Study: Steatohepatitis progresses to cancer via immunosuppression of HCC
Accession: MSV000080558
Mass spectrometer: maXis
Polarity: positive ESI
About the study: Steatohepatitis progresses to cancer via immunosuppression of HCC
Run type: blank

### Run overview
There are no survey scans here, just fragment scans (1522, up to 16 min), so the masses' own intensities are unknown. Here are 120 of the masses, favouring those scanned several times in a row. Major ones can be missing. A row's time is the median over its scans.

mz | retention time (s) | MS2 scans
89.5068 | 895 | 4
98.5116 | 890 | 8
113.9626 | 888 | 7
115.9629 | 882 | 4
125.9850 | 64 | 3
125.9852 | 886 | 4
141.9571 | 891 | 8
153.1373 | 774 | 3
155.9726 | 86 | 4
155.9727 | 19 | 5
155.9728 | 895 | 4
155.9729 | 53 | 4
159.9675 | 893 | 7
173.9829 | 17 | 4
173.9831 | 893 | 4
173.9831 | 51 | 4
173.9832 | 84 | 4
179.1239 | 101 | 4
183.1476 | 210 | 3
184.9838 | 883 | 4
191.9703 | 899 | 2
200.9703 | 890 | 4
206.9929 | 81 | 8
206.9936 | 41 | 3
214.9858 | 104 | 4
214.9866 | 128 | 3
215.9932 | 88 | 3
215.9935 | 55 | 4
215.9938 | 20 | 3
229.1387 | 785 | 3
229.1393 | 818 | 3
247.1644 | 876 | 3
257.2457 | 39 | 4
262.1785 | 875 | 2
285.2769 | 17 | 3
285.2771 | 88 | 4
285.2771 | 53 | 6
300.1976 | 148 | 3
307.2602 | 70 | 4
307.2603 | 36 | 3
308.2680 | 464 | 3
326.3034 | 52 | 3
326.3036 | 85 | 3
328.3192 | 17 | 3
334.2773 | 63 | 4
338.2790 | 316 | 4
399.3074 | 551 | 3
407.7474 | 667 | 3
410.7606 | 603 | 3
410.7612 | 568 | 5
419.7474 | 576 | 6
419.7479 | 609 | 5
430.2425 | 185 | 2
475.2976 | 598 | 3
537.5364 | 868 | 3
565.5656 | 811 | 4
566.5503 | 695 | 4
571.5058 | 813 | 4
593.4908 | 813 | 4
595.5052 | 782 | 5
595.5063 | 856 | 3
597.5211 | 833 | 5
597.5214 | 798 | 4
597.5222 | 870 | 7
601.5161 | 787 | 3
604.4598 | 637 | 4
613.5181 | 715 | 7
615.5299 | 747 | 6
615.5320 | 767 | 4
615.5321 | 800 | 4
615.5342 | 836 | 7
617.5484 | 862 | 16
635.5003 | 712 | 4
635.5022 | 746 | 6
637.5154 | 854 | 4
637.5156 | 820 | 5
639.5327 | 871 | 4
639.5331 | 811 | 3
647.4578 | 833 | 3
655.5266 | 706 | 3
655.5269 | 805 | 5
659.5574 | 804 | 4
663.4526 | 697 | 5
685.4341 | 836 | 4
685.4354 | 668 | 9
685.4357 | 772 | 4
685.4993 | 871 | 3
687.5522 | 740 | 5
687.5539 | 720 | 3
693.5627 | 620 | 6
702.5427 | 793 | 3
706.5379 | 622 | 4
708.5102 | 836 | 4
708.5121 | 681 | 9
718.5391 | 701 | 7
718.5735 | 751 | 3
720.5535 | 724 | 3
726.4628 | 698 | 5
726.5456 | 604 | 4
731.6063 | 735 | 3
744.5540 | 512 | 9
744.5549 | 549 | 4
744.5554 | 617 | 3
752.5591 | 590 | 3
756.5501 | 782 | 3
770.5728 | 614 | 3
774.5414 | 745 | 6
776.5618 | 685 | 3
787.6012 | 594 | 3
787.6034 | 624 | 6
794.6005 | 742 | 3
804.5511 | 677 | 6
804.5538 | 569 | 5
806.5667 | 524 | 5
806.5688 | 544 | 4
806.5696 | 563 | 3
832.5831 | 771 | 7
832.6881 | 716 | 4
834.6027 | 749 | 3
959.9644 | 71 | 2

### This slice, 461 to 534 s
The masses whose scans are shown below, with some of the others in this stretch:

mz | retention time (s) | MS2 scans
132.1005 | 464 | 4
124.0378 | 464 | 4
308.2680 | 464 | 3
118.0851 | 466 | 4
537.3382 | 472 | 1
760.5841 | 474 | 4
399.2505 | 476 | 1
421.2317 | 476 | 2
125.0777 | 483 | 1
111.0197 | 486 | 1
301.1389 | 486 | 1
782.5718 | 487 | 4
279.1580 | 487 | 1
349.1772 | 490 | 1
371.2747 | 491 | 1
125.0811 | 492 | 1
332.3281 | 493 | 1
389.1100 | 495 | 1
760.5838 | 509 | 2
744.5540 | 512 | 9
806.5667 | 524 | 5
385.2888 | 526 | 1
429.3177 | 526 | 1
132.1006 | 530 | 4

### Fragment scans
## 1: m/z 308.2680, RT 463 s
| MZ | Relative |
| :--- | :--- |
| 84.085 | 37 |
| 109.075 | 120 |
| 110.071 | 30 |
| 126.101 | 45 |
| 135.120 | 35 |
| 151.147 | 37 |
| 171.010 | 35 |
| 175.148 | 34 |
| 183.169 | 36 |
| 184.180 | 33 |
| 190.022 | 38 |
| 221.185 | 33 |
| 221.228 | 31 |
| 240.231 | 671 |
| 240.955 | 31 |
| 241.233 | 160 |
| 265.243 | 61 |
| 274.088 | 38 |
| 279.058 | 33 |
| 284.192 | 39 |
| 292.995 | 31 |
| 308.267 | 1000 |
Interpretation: Best ion formula, uncertain: C18H34N3O+. Estimated probability 0.70.
Ranked candidates for C18H33N3O [M+H]+: N-(3-imidazol-1-ylpropyl)dodecanamide, CCCCCCCCCCCC(=O)NCCCn1ccnc1 (0.38); other (0.62)
Peak assignments: 308.267 = C18H34N3O+ precursor; 240.231 = C15H30NO+ (loss of C3H4N2); 221.228 = C16H29+ (loss of C2H5N3O); 184.180 = C10H22N3+; 175.148 = C13H19+; 151.147 = C11H19+; 110.071 = C5H8N3+; 109.075 = C6H9N2+

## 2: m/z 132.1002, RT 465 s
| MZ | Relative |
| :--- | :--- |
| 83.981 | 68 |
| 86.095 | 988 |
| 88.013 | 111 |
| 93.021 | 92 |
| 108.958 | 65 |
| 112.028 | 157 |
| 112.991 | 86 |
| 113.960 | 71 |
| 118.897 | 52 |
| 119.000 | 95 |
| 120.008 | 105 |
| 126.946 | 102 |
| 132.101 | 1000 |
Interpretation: Losses from the precursor: CH2O2 to 86.095. Fragments with one fitting formula: 86.095 C5H12N+. Commonly read as 86.095 (leucine or isoleucine immonium), though other structures fit.

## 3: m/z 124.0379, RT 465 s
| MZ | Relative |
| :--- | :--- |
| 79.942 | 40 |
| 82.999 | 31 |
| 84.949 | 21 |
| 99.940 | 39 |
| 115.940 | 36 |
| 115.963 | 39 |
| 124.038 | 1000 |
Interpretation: Best ion formula, uncertain: C6H6NO2+. A better scan would help confirm this.

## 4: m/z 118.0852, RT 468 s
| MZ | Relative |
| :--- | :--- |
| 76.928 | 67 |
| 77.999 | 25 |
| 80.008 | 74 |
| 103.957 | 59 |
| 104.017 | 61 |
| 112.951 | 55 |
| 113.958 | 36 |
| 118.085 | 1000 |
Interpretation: Best ion formula, uncertain: C5H12NO2+. A better scan would help confirm this.

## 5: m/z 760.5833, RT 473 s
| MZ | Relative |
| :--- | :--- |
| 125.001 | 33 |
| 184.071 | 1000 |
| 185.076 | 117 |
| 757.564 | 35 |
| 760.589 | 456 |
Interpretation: Fragments are those of a phosphatidylcholine. Mass fits PC 34:1, C42H82NO8P, as [M+H]+.
Peak assignments: 760.589 = C42H83NO8P+ precursor; 184.071 = C5H15NO4P+

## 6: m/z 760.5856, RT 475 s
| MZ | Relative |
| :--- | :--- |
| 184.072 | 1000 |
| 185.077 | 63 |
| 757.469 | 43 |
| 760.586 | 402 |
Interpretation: PC 34:1, C42H82NO8P, [M+H]+; phosphatidylcholine by its class-specific fragments.
Peak assignments: 760.586 = C42H83NO8P+ precursor; 184.072 = C5H15NO4P+

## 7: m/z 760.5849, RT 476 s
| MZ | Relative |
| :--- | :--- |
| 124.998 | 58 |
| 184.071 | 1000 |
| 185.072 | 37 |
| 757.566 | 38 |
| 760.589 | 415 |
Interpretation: Fragments are those of a phosphatidylcholine. Mass fits PC 34:1, C42H82NO8P, as [M+H]+.
Peak assignments: 760.589 = C42H83NO8P+ precursor; 184.071 = C5H15NO4P+; 124.998 = C2H6O4P+

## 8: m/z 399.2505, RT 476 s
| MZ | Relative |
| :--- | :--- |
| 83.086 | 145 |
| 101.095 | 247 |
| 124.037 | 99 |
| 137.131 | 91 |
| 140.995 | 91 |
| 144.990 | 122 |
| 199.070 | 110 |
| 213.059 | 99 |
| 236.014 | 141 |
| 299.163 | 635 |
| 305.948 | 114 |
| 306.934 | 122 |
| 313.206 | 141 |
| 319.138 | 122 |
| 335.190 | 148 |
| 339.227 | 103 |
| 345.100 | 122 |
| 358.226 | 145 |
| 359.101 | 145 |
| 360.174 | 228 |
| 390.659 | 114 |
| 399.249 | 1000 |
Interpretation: [M+H]+ of C18H39O7P; best candidate, uncertain: Tri(butoxyethyl)phosphate, CCCCOCCOP(=O)(OCCOCCCC)OCCOCCCC.

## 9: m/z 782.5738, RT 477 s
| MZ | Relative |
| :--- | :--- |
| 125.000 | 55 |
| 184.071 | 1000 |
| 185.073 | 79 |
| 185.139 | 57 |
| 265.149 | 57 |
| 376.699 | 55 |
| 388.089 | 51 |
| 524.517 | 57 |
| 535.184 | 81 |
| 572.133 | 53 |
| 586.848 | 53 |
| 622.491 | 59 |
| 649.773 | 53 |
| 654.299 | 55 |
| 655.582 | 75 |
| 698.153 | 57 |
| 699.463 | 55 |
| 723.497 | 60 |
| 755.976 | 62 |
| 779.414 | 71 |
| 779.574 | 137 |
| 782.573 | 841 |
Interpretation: Composition C42H82NNaO8P+; not identified further. Estimated probability 0.96. Likely class: Glycerophospholipids. Another ion of the same compound would help confirm this.
Peak assignments: 782.573 = C42H82NNaO8P+ precursor; 723.497 = C39H73NaO8P+ (loss of C3H9N)

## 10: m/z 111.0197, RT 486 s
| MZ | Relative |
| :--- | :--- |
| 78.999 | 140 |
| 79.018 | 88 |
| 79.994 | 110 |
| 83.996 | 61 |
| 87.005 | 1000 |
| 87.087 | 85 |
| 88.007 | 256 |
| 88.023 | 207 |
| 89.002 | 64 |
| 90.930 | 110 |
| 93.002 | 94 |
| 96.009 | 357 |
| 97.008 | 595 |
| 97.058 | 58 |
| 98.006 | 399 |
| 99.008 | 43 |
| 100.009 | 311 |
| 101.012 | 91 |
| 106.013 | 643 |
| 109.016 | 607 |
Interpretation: Fragments with one fitting formula: 96.009 C4H2NO2+.

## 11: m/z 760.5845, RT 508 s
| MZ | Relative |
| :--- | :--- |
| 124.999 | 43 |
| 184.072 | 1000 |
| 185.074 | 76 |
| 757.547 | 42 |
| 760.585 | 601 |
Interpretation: phosphatidylcholine; PC 34:1; C42H82NO8P; [M+H]+.
Peak assignments: 760.585 = C42H83NO8P+ precursor; 184.072 = C5H15NO4P+; 124.999 = C2H6O4P+

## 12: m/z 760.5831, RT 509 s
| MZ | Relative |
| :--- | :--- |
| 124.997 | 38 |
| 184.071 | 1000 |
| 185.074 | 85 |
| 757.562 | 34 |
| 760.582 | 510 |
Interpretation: Fragments are those of a phosphatidylcholine. Mass fits PC 34:1, C42H82NO8P, as [M+H]+.
Peak assignments: 760.582 = C42H83NO8P+ precursor; 184.071 = C5H15NO4P+

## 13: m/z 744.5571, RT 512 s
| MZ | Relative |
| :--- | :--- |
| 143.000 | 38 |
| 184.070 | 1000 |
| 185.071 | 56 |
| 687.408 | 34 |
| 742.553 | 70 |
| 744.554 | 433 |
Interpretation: Best ion formula, uncertain: C41H79NO8P+.

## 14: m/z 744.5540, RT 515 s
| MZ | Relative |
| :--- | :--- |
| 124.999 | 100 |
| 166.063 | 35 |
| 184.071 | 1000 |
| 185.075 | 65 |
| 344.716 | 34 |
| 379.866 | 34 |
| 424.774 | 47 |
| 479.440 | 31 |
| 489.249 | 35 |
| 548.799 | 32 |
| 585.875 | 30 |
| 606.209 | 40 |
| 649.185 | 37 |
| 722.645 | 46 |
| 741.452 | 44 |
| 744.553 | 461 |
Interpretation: Composition C41H79NO8P+; not identified further. Estimated probability 0.96. Likely class: Glycerophospholipids.
Peak assignments: 744.553 = C41H79NO8P+ precursor; 124.999 = C2H6O4P+

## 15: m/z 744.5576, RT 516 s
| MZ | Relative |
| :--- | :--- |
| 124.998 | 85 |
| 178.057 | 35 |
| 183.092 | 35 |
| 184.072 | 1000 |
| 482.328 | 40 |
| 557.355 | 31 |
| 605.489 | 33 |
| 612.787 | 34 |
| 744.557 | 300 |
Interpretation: Best ion formula, uncertain: C41H79NO8P+. Estimated probability 0.75. Likely class: Glycerophospholipids.
Peak assignments: 744.557 = C41H79NO8P+ precursor; 184.072 = C5H15NO4P+

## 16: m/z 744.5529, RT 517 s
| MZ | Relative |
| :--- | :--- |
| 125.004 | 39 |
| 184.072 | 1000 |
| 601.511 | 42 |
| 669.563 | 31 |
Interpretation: Best ion formula, uncertain: C41H79NO8P+. Estimated probability 0.85. Likely class: Glycerophospholipids.
Peak assignments: 184.072 = C5H15NO4P+

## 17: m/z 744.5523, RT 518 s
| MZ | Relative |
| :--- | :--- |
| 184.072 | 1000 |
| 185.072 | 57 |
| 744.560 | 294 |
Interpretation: Composition C41H79NO8P+; not identified further. Estimated probability 1.00. Likely class: Glycerophospholipids.
Peak assignments: 184.072 = C5H15NO4P+

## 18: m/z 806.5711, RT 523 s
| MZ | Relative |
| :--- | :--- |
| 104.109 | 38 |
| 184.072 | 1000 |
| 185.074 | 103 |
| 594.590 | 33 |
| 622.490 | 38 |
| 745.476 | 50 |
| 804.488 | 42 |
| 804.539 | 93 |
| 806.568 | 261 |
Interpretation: [M+H]+ of PC 38:6, C46H80NO8P (rule-based lipid annotation).
Peak assignments: 806.568 = C46H81NO8P+ precursor; 184.072 = C5H15NO4P+

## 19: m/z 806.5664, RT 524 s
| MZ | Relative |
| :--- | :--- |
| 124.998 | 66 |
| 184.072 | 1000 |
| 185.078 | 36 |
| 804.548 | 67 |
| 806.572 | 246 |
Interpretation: phosphatidylcholine; PC 38:6; C46H80NO8P; [M+H]+.
Peak assignments: 806.572 = C46H81NO8P+ precursor; 184.072 = C5H15NO4P+

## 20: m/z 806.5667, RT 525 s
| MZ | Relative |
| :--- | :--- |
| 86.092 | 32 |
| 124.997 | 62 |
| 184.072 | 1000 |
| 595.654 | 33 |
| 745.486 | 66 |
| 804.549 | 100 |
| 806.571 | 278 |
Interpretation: Likely formula C46H80NO8P ([M+H]+, ion C46H81NO8P+). Estimated probability 0.88. Likely class: Glycerophospholipids. A better scan would help confirm this.
Peak assignments: 806.571 = C46H81NO8P+ precursor; 184.072 = C5H15NO4P+

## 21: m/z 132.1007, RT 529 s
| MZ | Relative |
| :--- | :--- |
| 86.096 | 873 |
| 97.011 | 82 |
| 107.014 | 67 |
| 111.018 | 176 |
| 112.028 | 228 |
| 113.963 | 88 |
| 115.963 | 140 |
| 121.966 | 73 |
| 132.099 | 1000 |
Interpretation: Losses from the precursor: CH2O2 to 86.096. Fragments with one fitting formula: 86.096 C5H12N+. Commonly read as 86.096 (leucine or isoleucine immonium), though other structures fit. Ranked ion formulas (unconfirmed): C6H14NO2+ 0.19.

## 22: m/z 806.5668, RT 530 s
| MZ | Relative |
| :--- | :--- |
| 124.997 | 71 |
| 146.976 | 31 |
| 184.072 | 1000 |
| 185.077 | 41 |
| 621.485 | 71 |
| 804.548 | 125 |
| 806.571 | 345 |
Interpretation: Likely formula C46H80NO8P ([M+H]+, ion C46H81NO8P+). Estimated probability 0.89. Likely class: Glycerophospholipids.
Peak assignments: 806.571 = C46H81NO8P+ precursor; 184.072 = C5H15NO4P+

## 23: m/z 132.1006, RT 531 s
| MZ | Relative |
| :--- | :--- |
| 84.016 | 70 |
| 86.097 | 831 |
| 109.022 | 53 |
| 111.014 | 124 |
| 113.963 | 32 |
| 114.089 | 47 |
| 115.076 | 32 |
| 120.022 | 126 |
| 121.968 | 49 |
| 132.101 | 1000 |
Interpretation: Likely formula C6H13NO2 ([M+H]+, ion C6H14NO2+). Estimated probability 0.90. Likely class: Carboxylic acids and derivatives. A better scan would help confirm this.
Ranked candidates for C6H13NO2 [M+H]+: Leucine, CC(C)CC(N)C(=O)O (0.16); Isoleucine, CCC(C)C(N)C(=O)O (0.03); other (0.81)
Peak assignments: 132.101 = C6H14NO2+ precursor; 114.089 = C6H12NO+ (loss of H2O); 86.097 = C5H12N+ (loss of CH2O2)

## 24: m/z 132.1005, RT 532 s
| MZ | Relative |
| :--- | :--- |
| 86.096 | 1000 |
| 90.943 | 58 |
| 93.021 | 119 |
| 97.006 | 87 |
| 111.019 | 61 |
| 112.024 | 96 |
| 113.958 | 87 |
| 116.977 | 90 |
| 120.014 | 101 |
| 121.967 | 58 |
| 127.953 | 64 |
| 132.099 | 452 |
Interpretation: [M+H]+ of C6H13NO2; a weak lead is Leucine, CC(C)CC(N)C(=O)O or something close to it. Estimated probability 0.59. Likely class: Carboxylic acids and derivatives. A better scan would help confirm this.
Peak assignments: 86.096 = C5H12N+ (loss of CH2O2)

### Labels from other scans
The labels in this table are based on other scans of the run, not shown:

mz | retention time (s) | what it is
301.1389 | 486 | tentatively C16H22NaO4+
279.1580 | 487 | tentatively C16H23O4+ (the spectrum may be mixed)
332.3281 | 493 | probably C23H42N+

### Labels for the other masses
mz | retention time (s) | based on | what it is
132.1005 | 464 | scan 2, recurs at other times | unknown (perhaps background, or a peak's tail)
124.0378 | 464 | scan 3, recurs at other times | tentatively C6H6NO2+ (perhaps background, or a peak's tail)
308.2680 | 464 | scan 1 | tentatively C18H34N3O+
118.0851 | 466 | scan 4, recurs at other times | tentatively C5H12NO2+ (perhaps background, or a peak's tail)
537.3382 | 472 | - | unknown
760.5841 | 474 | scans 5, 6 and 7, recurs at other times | PC 34:1, C42H82NO8P [M+H]+ (perhaps background, or a peak's tail)
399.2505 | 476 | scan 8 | tentatively Tri(butoxyethyl)phosphate, C18H39O7P [M+H]+, usually a lab contaminant
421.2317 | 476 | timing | probably [M+Na]+ of the molecule that gives 399.2505 (tentatively Tri(butoxyethyl)phosphate), usually a lab contaminant
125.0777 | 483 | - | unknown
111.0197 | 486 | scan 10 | unknown
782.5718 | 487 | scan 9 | probably C42H82NNaO8P+
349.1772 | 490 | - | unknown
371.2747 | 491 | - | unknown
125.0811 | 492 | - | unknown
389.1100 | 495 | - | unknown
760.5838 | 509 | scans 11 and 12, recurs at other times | PC 34:1, C42H82NO8P [M+H]+ (perhaps background, or a peak's tail)
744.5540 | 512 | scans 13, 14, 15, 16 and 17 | tentatively C41H79NO8P+
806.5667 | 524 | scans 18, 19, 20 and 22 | PC 38:6, C46H80NO8P [M+H]+
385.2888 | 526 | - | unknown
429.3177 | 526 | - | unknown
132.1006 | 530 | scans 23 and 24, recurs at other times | tentatively Leucine or an isomer, C6H13NO2 [M+H]+ (perhaps background, or a peak's tail)

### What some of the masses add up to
- At 476 s, 2 masses probably come from one molecule, tentatively Tri(butoxyethyl)phosphate (C18H39O7P), usually a lab contaminant: 399.2505 [M+H]+ and 421.2317 [M+Na]+.